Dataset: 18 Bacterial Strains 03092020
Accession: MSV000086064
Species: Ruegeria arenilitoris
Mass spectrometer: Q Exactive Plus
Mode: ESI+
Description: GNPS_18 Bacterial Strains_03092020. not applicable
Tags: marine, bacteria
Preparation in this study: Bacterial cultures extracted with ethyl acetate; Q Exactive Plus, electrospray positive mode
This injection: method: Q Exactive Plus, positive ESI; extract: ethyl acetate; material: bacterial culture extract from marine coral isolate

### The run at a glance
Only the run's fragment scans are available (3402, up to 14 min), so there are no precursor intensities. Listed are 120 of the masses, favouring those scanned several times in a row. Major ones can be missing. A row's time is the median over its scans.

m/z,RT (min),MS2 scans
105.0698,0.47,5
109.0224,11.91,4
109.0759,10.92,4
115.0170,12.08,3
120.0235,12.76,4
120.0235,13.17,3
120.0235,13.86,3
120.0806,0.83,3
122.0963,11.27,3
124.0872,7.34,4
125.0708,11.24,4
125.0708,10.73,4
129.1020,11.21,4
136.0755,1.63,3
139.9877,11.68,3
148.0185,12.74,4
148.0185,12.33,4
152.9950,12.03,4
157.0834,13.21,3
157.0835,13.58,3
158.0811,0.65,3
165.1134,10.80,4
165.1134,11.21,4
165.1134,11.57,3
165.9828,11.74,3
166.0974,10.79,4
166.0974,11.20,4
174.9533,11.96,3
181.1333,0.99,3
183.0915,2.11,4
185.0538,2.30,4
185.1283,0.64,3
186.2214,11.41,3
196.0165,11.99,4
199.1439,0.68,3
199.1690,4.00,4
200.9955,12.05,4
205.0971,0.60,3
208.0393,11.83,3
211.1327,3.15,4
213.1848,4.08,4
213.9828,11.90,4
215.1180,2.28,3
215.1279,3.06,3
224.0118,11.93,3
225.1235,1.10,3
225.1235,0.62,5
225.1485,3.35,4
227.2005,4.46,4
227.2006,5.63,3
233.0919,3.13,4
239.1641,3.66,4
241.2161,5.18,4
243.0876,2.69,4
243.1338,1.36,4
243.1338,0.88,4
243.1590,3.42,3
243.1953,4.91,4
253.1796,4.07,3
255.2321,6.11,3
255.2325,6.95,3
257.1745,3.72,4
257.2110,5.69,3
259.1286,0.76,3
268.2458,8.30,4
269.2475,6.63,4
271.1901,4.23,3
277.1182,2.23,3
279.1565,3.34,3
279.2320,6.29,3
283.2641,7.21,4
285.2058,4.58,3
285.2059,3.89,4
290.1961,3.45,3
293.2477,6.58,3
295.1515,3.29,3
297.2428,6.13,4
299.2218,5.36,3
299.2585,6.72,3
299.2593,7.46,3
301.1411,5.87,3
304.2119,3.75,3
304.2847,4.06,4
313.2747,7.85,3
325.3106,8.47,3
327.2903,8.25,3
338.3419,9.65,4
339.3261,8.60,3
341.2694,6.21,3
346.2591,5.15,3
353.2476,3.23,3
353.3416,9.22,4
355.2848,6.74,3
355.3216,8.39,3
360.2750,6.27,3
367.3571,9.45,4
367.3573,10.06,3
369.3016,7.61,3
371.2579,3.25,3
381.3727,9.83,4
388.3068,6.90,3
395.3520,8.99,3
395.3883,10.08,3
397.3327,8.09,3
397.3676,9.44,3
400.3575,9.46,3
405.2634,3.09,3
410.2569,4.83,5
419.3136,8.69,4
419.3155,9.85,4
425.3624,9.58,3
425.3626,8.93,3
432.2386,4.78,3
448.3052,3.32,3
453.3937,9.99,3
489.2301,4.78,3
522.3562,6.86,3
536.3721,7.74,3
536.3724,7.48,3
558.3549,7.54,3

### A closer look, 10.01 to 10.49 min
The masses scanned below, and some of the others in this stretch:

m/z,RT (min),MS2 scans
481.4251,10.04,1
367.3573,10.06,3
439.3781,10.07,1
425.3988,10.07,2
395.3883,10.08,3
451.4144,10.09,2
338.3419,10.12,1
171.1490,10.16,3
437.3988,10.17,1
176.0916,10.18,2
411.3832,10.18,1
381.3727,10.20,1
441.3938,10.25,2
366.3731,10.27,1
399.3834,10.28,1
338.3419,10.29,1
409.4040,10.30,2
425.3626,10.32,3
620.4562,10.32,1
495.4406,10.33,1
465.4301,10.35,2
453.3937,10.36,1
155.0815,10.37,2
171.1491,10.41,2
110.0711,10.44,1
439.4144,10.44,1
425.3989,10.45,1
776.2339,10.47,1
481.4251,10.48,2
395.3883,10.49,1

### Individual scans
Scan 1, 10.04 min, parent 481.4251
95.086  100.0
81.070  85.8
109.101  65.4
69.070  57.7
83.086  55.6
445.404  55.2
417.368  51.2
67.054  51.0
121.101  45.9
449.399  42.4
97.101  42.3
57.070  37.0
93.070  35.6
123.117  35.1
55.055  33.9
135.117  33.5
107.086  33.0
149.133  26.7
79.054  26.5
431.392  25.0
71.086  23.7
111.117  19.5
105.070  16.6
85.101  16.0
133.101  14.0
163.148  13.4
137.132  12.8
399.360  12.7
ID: A weak lead: FA 29:2;O2 methyl ester, C30H56O4, [M+H]+.
Assigned peaks: m/z 55.055 C4H7+; m/z 57.070 C4H9+; m/z 67.054 C5H7+; m/z 69.070 C5H9+; m/z 71.086 C5H11+; m/z 79.054 C6H7+; m/z 81.070 C6H9+; m/z 83.086 C6H11+; m/z 85.101 C6H13+; m/z 93.070 C7H9+; m/z 95.086 C7H11+; m/z 97.101 C7H13+; m/z 105.070 C8H9+; m/z 107.086 C8H11+; m/z 109.101 C8H13+; m/z 111.117 C8H15+; m/z 121.101 C9H13+; m/z 123.117 C9H15+; m/z 133.101 C10H13+; m/z 135.117 C10H15+; m/z 137.132 C10H17+; m/z 149.133 C11H17+; m/z 163.148 C12H19+; m/z 445.404 C30H53O2+ (loss of 2 H2O); m/z 449.399 C29H53O3+ (loss of CH4O)

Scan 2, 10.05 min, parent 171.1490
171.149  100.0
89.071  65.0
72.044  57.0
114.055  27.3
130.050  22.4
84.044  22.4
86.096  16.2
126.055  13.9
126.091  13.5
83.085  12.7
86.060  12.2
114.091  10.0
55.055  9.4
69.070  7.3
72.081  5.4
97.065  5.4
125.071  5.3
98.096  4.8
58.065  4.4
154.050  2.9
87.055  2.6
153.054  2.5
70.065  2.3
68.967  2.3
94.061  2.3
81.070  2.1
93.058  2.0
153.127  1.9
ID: Ion C9H19N2O+, likely [M+H]+ of C9H18N2O; structure open.
Assigned peaks: m/z 55.055 C4H7+; m/z 58.065 C3H8N+; m/z 69.070 C5H9+; m/z 72.044 C3H6NO+ (loss of C6H13N); m/z 72.081 C4H10N+ (loss of C5H9NO); m/z 83.085 C6H11+ (loss of C3H8N2O); m/z 84.044 C4H6NO+ (loss of C5H13N); m/z 86.060 C4H8NO+ (loss of C5H11N); m/z 86.096 C5H12N+ (loss of C4H7NO); m/z 87.055 C3H7N2O+ (loss of C6H12); m/z 89.071 C3H9N2O+ (loss of C6H10); m/z 97.065 C6H9O+ (loss of C3H10N2); m/z 98.096 C6H12N+ (loss of C3H7NO); m/z 114.091 C6H12NO+ (loss of C3H7N); m/z 126.091 C7H12NO+ (loss of C2H7N); m/z 171.149 precursor
Structure candidates for C9H18N2O [M+H]+, most likely first: 3-Cyclohexyl-1,1-dimethylurea, CN(C)C(=O)NC1CCCCC1 0.42; other 0.58

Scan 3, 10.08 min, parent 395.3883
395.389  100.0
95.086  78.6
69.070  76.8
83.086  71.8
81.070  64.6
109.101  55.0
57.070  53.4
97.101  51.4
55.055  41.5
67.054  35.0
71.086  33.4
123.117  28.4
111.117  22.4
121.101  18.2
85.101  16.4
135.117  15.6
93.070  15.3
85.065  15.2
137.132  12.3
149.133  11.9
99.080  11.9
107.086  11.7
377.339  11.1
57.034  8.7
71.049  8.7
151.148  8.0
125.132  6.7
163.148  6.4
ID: Level 3: related to FA 22:1, with +C4H8 (+56.0626 Da). That gives C26H50O2 ([M+H]+). Reads as C4H8 more (longer chain).
Assigned peaks: m/z 55.055 C4H7+; m/z 57.034 C3H5O+; m/z 57.070 C4H9+; m/z 67.054 C5H7+; m/z 69.070 C5H9+; m/z 71.049 C4H7O+; m/z 71.086 C5H11+; m/z 81.070 C6H9+; m/z 83.086 C6H11+; m/z 85.065 C5H9O+; m/z 85.101 C6H13+; m/z 93.070 C7H9+; m/z 95.086 C7H11+; m/z 97.101 C7H13+; m/z 99.080 C6H11O+; m/z 107.086 C8H11+; m/z 109.101 C8H13+; m/z 111.117 C8H15+; m/z 121.101 C9H13+; m/z 123.117 C9H15+; m/z 125.132 C9H17+; m/z 135.117 C10H15+; m/z 137.132 C10H17+; m/z 149.133 C11H17+; m/z 151.148 C11H19+; m/z 163.148 C12H19+; m/z 395.389 precursor

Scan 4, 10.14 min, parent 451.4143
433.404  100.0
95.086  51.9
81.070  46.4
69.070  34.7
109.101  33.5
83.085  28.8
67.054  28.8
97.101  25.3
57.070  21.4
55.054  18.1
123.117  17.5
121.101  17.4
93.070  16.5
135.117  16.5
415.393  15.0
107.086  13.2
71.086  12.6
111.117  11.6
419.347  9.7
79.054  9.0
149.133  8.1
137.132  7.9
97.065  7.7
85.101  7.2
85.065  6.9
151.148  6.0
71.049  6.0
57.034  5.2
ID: Composition C29H55O3+; not identified further.
Assigned peaks: m/z 55.054 C4H7+; m/z 57.034 C3H5O+; m/z 57.070 C4H9+; m/z 67.054 C5H7+; m/z 69.070 C5H9+; m/z 71.049 C4H7O+; m/z 71.086 C5H11+; m/z 79.054 C6H7+; m/z 81.070 C6H9+; m/z 83.085 C6H11+; m/z 85.065 C5H9O+; m/z 85.101 C6H13+; m/z 93.070 C7H9+; m/z 95.086 C7H11+; m/z 97.065 C6H9O+; m/z 97.101 C7H13+; m/z 107.086 C8H11+; m/z 109.101 C8H13+; m/z 111.117 C8H15+; m/z 121.101 C9H13+; m/z 123.117 C9H15+; m/z 135.117 C10H15+; m/z 137.132 C10H17+; m/z 149.133 C11H17+; m/z 151.148 C11H19+; m/z 415.393 C29H51O+ (loss of 2 H2O); m/z 433.404 C29H53O2+ (loss of H2O)

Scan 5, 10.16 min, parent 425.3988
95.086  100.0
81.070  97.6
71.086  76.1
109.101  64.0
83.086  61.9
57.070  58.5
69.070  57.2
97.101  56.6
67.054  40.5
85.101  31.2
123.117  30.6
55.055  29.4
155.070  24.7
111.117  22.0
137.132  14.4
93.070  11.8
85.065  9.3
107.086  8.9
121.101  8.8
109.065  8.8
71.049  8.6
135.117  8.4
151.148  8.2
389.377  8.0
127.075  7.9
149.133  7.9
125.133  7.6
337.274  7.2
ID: Ion C27H53O3+, likely [M+H]+ of C27H52O3; structure open.
Assigned peaks: m/z 55.055 C4H7+; m/z 57.070 C4H9+; m/z 67.054 C5H7+; m/z 69.070 C5H9+; m/z 71.049 C4H7O+; m/z 71.086 C5H11+; m/z 81.070 C6H9+; m/z 83.086 C6H11+; m/z 85.065 C5H9O+; m/z 85.101 C6H13+; m/z 93.070 C7H9+; m/z 95.086 C7H11+; m/z 97.101 C7H13+; m/z 107.086 C8H11+; m/z 109.065 C7H9O+; m/z 109.101 C8H13+; m/z 111.117 C8H15+; m/z 121.101 C9H13+; m/z 123.117 C9H15+; m/z 125.133 C9H17+; m/z 127.075 C7H11O2+; m/z 135.117 C10H15+; m/z 137.132 C10H17+; m/z 149.133 C11H17+; m/z 151.148 C11H19+; m/z 389.377 C27H49O+ (loss of 2 H2O)

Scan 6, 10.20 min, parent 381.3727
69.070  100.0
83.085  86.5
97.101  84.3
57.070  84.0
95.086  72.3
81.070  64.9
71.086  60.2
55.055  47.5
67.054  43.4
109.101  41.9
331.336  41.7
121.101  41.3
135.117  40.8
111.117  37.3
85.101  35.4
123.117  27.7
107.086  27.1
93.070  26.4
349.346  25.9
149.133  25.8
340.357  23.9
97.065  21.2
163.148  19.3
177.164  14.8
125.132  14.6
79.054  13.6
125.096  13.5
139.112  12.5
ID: Ion C25H49O2+, likely [M+H]+ of C25H48O2; structure open.
Assigned peaks: m/z 55.055 C4H7+; m/z 57.070 C4H9+; m/z 67.054 C5H7+; m/z 69.070 C5H9+; m/z 71.086 C5H11+; m/z 79.054 C6H7+; m/z 81.070 C6H9+; m/z 83.085 C6H11+; m/z 85.101 C6H13+; m/z 93.070 C7H9+; m/z 95.086 C7H11+; m/z 97.065 C6H9O+; m/z 97.101 C7H13+; m/z 107.086 C8H11+; m/z 109.101 C8H13+; m/z 111.117 C8H15+; m/z 121.101 C9H13+; m/z 123.117 C9H15+; m/z 125.096 C8H13O+; m/z 125.132 C9H17+; m/z 135.117 C10H15+; m/z 139.112 C9H15O+; m/z 149.133 C11H17+; m/z 163.148 C12H19+; m/z 177.164 C13H21+; m/z 331.336 C24H43+; m/z 349.346 C24H45O+ (loss of CH4O)

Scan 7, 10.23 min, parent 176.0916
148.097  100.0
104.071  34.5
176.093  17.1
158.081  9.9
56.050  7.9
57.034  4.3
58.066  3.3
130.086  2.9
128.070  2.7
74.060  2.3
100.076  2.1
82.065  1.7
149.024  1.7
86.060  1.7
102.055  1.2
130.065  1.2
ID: Ion C7H14NO4+, likely [M+H]+ of C7H13NO4; structure open. Class: Carboxylic acids and derivatives.
Assigned peaks: m/z 56.050 C3H6N+; m/z 57.034 C3H5O+; m/z 104.071 C4H10NO2+ (loss of C3H4O2); m/z 148.097 C6H14NO3+ (loss of CO); m/z 158.081 C7H12NO3+ (loss of H2O); m/z 176.093 precursor
Structure candidates for C7H13NO4 [M+H]+, most likely first: O=C1OCCC1NCC(O)CO (in silico) 0.06; O=C1OCCC1NC(CO)CO (in silico) 0.05; 5,5-bis(hydroxymethyl)-3-methylmorpholin-2-one, CC1NC(CO)(CO)COC1=O 0.04; other 0.85

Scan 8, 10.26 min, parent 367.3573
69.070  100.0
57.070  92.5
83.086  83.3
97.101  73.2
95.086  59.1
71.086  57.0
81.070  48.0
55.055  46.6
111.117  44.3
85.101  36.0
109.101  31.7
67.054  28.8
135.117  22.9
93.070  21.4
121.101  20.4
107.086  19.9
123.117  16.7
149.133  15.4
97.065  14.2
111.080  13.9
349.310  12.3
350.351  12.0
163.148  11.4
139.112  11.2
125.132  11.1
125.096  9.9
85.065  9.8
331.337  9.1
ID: Level 3: related to the [M+H-H2O]+ ion of 3-hydroxystearic acid, CCCCCCCCCCCCCCCC(O)CC(=O)O, with +C6H12 (+84.0939 Da). That gives C24H47O2+. Probably C6H12 more (longer chain); the site is not known.
Assigned peaks: m/z 55.055 C4H7+; m/z 57.070 C4H9+; m/z 67.054 C5H7+; m/z 69.070 C5H9+; m/z 71.086 C5H11+; m/z 81.070 C6H9+; m/z 83.086 C6H11+; m/z 85.065 C5H9O+; m/z 85.101 C6H13+; m/z 93.070 C7H9+; m/z 95.086 C7H11+; m/z 97.065 C6H9O+; m/z 97.101 C7H13+; m/z 107.086 C8H11+; m/z 109.101 C8H13+; m/z 111.080 C7H11O+; m/z 111.117 C8H15+; m/z 121.101 C9H13+; m/z 123.117 C9H15+; m/z 125.096 C8H13O+; m/z 125.132 C9H17+; m/z 135.117 C10H15+; m/z 139.112 C9H15O+; m/z 149.133 C11H17+; m/z 163.148 C12H19+; m/z 331.337 C24H43+ (loss of 2 H2O)

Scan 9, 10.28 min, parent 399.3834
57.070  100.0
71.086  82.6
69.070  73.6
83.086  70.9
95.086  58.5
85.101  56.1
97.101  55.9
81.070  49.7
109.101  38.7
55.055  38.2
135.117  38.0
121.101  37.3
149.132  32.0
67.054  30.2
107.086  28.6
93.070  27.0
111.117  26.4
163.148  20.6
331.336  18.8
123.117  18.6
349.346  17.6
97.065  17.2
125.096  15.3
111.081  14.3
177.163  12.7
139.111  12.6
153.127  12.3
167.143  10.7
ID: Ion C25H51O3+, likely [M+H]+ of C25H50O3; structure open. Class: Fatty Acyls.
Assigned peaks: m/z 55.055 C4H7+; m/z 57.070 C4H9+; m/z 67.054 C5H7+; m/z 69.070 C5H9+; m/z 71.086 C5H11+; m/z 81.070 C6H9+; m/z 83.086 C6H11+; m/z 85.101 C6H13+; m/z 93.070 C7H9+; m/z 95.086 C7H11+; m/z 97.065 C6H9O+; m/z 97.101 C7H13+; m/z 107.086 C8H11+; m/z 109.101 C8H13+; m/z 111.081 C7H11O+; m/z 111.117 C8H15+; m/z 121.101 C9H13+; m/z 123.117 C9H15+; m/z 125.096 C8H13O+; m/z 135.117 C10H15+; m/z 139.111 C9H15O+; m/z 149.132 C11H17+; m/z 153.127 C10H17O+; m/z 163.148 C12H19+; m/z 167.143 C11H19O+; m/z 177.163 C13H21+; m/z 331.336 C24H43+; m/z 349.346 C24H45O+
Structure candidates for C25H50O3 [M+H]+, most likely first: methyl 16-hydroxytetracosanoate, CCCCCCCCC(O)CCCCCCCCCCCCCCC(=O)OC 0.05; methyl 13-hydroxytetracosanoate, CCCCCCCCCCCC(O)CCCCCCCCCCCC(=O)OC 0.04; methyl 15-hydroxytetracosanoate, CCCCCCCCCC(O)CCCCCCCCCCCCCC(=O)OC 0.03; methyl 10-hydroxytetracosanoate, CCCCCCCCCCCCCCC(O)CCCCCCCCC(=O)OC 0.03; other 0.85

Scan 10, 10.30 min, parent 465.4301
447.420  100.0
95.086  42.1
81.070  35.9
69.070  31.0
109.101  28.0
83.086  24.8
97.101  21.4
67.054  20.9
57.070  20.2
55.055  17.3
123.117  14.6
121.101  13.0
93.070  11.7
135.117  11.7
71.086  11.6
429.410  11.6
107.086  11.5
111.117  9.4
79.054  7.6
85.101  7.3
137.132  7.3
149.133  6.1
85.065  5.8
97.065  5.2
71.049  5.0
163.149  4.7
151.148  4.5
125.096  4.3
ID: Composition C30H57O3+; not identified further. Class: Fatty Acyls.
Assigned peaks: m/z 55.055 C4H7+; m/z 57.070 C4H9+; m/z 67.054 C5H7+; m/z 69.070 C5H9+; m/z 71.049 C4H7O+; m/z 71.086 C5H11+; m/z 79.054 C6H7+; m/z 81.070 C6H9+; m/z 83.086 C6H11+; m/z 85.065 C5H9O+; m/z 85.101 C6H13+; m/z 93.070 C7H9+; m/z 95.086 C7H11+; m/z 97.065 C6H9O+; m/z 97.101 C7H13+; m/z 107.086 C8H11+; m/z 109.101 C8H13+; m/z 111.117 C8H15+; m/z 121.101 C9H13+; m/z 123.117 C9H15+; m/z 125.096 C8H13O+; m/z 135.117 C10H15+; m/z 137.132 C10H17+; m/z 149.133 C11H17+; m/z 151.148 C11H19+; m/z 163.149 C12H19+; m/z 429.410 C30H53O+ (loss of 2 H2O); m/z 447.420 C30H55O2+ (loss of H2O)

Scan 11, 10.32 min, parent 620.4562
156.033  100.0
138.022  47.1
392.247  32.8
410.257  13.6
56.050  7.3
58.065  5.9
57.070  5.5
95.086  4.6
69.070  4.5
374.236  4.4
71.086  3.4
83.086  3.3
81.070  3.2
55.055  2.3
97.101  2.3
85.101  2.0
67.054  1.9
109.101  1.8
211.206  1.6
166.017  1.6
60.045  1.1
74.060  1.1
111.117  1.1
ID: Tentative formulas, best first: C33H66NO7S+, score 0.82. Under C33H66NO7S+: fragments: 410.257 C19H40NO6S+, 392.247 C19H38NO5S+, 374.236 C19H36NO4S+, 156.033 C3H10NO4S+, 138.022 C3H8NO3S+, 95.086 C7H11+, 69.070 C5H9+, 58.065 C3H8N+, 57.070 C4H9+, 56.050 C3H6N+.

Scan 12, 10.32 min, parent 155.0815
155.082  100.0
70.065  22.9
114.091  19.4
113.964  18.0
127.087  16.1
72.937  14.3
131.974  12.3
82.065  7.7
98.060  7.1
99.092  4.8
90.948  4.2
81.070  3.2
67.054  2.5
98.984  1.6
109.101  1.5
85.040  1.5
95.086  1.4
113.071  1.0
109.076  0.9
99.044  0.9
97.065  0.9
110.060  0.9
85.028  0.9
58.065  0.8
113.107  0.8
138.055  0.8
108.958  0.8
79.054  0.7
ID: [M+H]+ of C7H10N2O2; probably Cyclo-prolylglycine, O=C1NCC(=O)N2CCCC12 or a near isomer.

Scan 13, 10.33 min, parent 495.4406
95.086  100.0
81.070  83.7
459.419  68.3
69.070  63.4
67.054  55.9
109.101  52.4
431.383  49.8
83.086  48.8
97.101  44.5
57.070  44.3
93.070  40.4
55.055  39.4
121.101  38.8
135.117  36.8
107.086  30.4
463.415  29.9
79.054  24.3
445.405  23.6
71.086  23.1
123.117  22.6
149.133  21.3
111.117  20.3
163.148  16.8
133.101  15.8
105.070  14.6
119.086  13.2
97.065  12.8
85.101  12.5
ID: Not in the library, but it fragments like MG 24:1 offset by +54.0470 = +C4H6. Formula C31H58O4, [M+H]+. The formula is firmer than the structure.
Assigned peaks: m/z 55.055 C4H7+; m/z 57.070 C4H9+; m/z 67.054 C5H7+; m/z 69.070 C5H9+; m/z 71.086 C5H11+; m/z 79.054 C6H7+; m/z 81.070 C6H9+; m/z 83.086 C6H11+; m/z 85.101 C6H13+; m/z 93.070 C7H9+; m/z 95.086 C7H11+; m/z 97.065 C6H9O+; m/z 97.101 C7H13+; m/z 105.070 C8H9+; m/z 107.086 C8H11+; m/z 109.101 C8H13+; m/z 111.117 C8H15+; m/z 119.086 C9H11+; m/z 121.101 C9H13+; m/z 123.117 C9H15+; m/z 133.101 C10H13+; m/z 135.117 C10H15+; m/z 149.133 C11H17+; m/z 163.148 C12H19+

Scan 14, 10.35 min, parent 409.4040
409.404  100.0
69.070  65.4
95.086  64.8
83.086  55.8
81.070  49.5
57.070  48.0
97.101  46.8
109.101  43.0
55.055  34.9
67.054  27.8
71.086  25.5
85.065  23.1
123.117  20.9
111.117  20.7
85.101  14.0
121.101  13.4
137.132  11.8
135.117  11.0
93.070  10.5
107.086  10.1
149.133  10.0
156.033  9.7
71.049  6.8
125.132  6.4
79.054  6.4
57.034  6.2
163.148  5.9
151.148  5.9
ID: Ion C27H53O2+, likely [M+H]+ of C27H52O2; structure open.
Assigned peaks: m/z 55.055 C4H7+; m/z 57.034 C3H5O+; m/z 57.070 C4H9+; m/z 67.054 C5H7+; m/z 69.070 C5H9+; m/z 71.049 C4H7O+; m/z 71.086 C5H11+; m/z 79.054 C6H7+; m/z 81.070 C6H9+; m/z 83.086 C6H11+; m/z 85.065 C5H9O+; m/z 85.101 C6H13+; m/z 93.070 C7H9+; m/z 95.086 C7H11+; m/z 97.101 C7H13+; m/z 107.086 C8H11+; m/z 109.101 C8H13+; m/z 111.117 C8H15+; m/z 121.101 C9H13+; m/z 123.117 C9H15+; m/z 125.132 C9H17+; m/z 135.117 C10H15+; m/z 137.132 C10H17+; m/z 149.133 C11H17+; m/z 151.148 C11H19+; m/z 163.148 C12H19+; m/z 409.404 precursor

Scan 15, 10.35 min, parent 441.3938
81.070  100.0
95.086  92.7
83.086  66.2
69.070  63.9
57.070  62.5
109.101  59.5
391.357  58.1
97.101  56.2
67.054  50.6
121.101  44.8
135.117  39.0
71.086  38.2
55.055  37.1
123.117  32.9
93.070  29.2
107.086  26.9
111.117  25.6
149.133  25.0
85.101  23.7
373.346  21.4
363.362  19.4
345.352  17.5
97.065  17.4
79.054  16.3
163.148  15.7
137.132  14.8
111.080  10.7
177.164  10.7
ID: Ion C27H53O4+, likely [M+H]+ of C27H52O4; structure open. Class: Fatty Acyls.
Assigned peaks: m/z 55.055 C4H7+; m/z 57.070 C4H9+; m/z 67.054 C5H7+; m/z 69.070 C5H9+; m/z 71.086 C5H11+; m/z 79.054 C6H7+; m/z 81.070 C6H9+; m/z 83.086 C6H11+; m/z 85.101 C6H13+; m/z 93.070 C7H9+; m/z 95.086 C7H11+; m/z 97.065 C6H9O+; m/z 97.101 C7H13+; m/z 107.086 C8H11+; m/z 109.101 C8H13+; m/z 111.080 C7H11O+; m/z 111.117 C8H15+; m/z 121.101 C9H13+; m/z 123.117 C9H15+; m/z 135.117 C10H15+; m/z 137.132 C10H17+; m/z 149.133 C11H17+; m/z 163.148 C12H19+; m/z 177.164 C13H21+; m/z 345.352 C25H45+; m/z 363.362 C25H47O+ (loss of C2H6O3); m/z 373.346 C26H45O+; m/z 391.357 C26H47O2+

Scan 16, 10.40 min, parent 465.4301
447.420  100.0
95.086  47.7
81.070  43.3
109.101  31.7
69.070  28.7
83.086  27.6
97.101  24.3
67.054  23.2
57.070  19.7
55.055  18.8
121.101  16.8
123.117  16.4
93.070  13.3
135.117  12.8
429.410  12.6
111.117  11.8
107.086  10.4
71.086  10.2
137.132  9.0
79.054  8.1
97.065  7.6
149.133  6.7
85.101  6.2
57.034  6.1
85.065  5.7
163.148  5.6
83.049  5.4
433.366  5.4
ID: Composition C30H57O3+; not identified further. Class: Fatty Acyls.
Assigned peaks: m/z 55.055 C4H7+; m/z 57.034 C3H5O+; m/z 57.070 C4H9+; m/z 67.054 C5H7+; m/z 69.070 C5H9+; m/z 71.086 C5H11+; m/z 79.054 C6H7+; m/z 81.070 C6H9+; m/z 83.049 C5H7O+; m/z 83.086 C6H11+; m/z 85.065 C5H9O+; m/z 85.101 C6H13+; m/z 93.070 C7H9+; m/z 95.086 C7H11+; m/z 97.065 C6H9O+; m/z 97.101 C7H13+; m/z 107.086 C8H11+; m/z 109.101 C8H13+; m/z 111.117 C8H15+; m/z 121.101 C9H13+; m/z 123.117 C9H15+; m/z 135.117 C10H15+; m/z 137.132 C10H17+; m/z 149.133 C11H17+; m/z 163.148 C12H19+; m/z 429.410 C30H53O+ (loss of 2 H2O); m/z 447.420 C30H55O2+ (loss of H2O)

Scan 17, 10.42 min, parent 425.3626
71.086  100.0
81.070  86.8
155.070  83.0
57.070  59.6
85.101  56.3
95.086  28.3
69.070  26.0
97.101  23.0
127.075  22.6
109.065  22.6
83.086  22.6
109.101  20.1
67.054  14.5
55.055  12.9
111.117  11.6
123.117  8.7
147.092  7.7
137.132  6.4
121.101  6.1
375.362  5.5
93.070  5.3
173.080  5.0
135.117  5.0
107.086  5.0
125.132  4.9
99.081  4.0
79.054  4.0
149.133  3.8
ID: Ion C26H49O4+, likely [M+H]+ of C26H48O4; structure open.
Assigned peaks: m/z 55.055 C4H7+; m/z 57.070 C4H9+; m/z 67.054 C5H7+; m/z 69.070 C5H9+; m/z 71.086 C5H11+; m/z 81.070 C6H9+; m/z 83.086 C6H11+; m/z 85.101 C6H13+; m/z 93.070 C7H9+; m/z 95.086 C7H11+; m/z 97.101 C7H13+; m/z 99.081 C6H11O+; m/z 107.086 C8H11+; m/z 109.065 C7H9O+; m/z 109.101 C8H13+; m/z 111.117 C8H15+; m/z 121.101 C9H13+; m/z 123.117 C9H15+; m/z 125.132 C9H17+; m/z 127.075 C7H11O2+; m/z 135.117 C10H15+; m/z 137.132 C10H17+; m/z 155.070 C8H11O3+; m/z 173.080 C8H13O4+
Structure candidates for C26H48O4 [M+H]+, most likely first: DINCH, CC(C)CCCCCCOC(=O)C1CCCCC1C(=O)OCCCCCCC(C)C 0.26; CC(C)CCCCCCCCCCCCCCCOC(=O)C1CCCCC1C(=O)O 0.10; other 0.64

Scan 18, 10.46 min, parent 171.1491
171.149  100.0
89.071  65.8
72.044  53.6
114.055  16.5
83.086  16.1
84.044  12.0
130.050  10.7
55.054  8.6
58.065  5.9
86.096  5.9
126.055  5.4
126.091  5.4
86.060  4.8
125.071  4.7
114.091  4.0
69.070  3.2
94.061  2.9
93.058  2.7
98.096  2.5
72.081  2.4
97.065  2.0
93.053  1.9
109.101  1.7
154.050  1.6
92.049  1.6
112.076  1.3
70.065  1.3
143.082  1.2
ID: Ion C9H19N2O+, likely [M+H]+ of C9H18N2O; structure open.
Assigned peaks: m/z 55.054 C4H7+; m/z 58.065 C3H8N+; m/z 69.070 C5H9+; m/z 72.044 C3H6NO+ (loss of C6H13N); m/z 83.086 C6H11+ (loss of C3H8N2O); m/z 84.044 C4H6NO+ (loss of C5H13N); m/z 86.060 C4H8NO+ (loss of C5H11N); m/z 86.096 C5H12N+ (loss of C4H7NO); m/z 89.071 C3H9N2O+ (loss of C6H10); m/z 114.091 C6H12NO+ (loss of C3H7N); m/z 126.091 C7H12NO+ (loss of C2H7N); m/z 171.149 precursor
Structure candidates for C9H18N2O [M+H]+, most likely first: 3-Cyclohexyl-1,1-dimethylurea, CN(C)C(=O)NC1CCCCC1 0.11; other 0.89

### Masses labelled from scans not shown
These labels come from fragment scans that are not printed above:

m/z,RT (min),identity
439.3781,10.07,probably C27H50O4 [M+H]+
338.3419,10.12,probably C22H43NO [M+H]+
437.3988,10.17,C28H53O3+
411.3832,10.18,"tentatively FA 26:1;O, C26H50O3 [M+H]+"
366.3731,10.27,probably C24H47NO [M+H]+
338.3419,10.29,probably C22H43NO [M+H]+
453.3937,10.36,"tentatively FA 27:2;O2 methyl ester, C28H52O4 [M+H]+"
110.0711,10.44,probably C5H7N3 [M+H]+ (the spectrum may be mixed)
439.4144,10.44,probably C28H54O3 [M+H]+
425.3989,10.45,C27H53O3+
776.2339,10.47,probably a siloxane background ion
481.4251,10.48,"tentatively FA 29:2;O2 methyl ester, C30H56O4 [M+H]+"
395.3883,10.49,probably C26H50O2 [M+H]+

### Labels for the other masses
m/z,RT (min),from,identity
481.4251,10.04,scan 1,"tentatively FA 29:2;O2 methyl ester, C30H56O4 [M+H]+"
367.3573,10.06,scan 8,C24H47O2+
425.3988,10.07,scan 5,probably C27H52O3 [M+H]+
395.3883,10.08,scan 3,probably C26H50O2 [M+H]+
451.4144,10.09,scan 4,C29H55O3+
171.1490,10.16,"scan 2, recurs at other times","probably C9H18N2O [M+H]+ (perhaps background, or a peak's tail)"
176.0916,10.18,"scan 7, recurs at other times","probably C7H13NO4 [M+H]+ (perhaps background, or a peak's tail)"
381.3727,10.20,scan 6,probably C25H48O2 [M+H]+
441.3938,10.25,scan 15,probably C27H52O4 [M+H]+
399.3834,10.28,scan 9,probably C25H50O3 [M+H]+
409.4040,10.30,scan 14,probably C27H52O2 [M+H]+
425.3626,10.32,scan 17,probably C26H48O4 [M+H]+
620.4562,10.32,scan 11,not assigned
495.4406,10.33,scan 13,probably C31H58O4 [M+H]+
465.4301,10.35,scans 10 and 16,C30H57O3+
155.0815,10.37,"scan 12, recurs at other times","likely Cyclo-prolylglycine or an isomer, C7H10N2O2 [M+H]+ (perhaps background, or a peak's tail)"
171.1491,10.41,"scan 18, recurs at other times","probably C9H18N2O [M+H]+ (perhaps background, or a peak's tail)"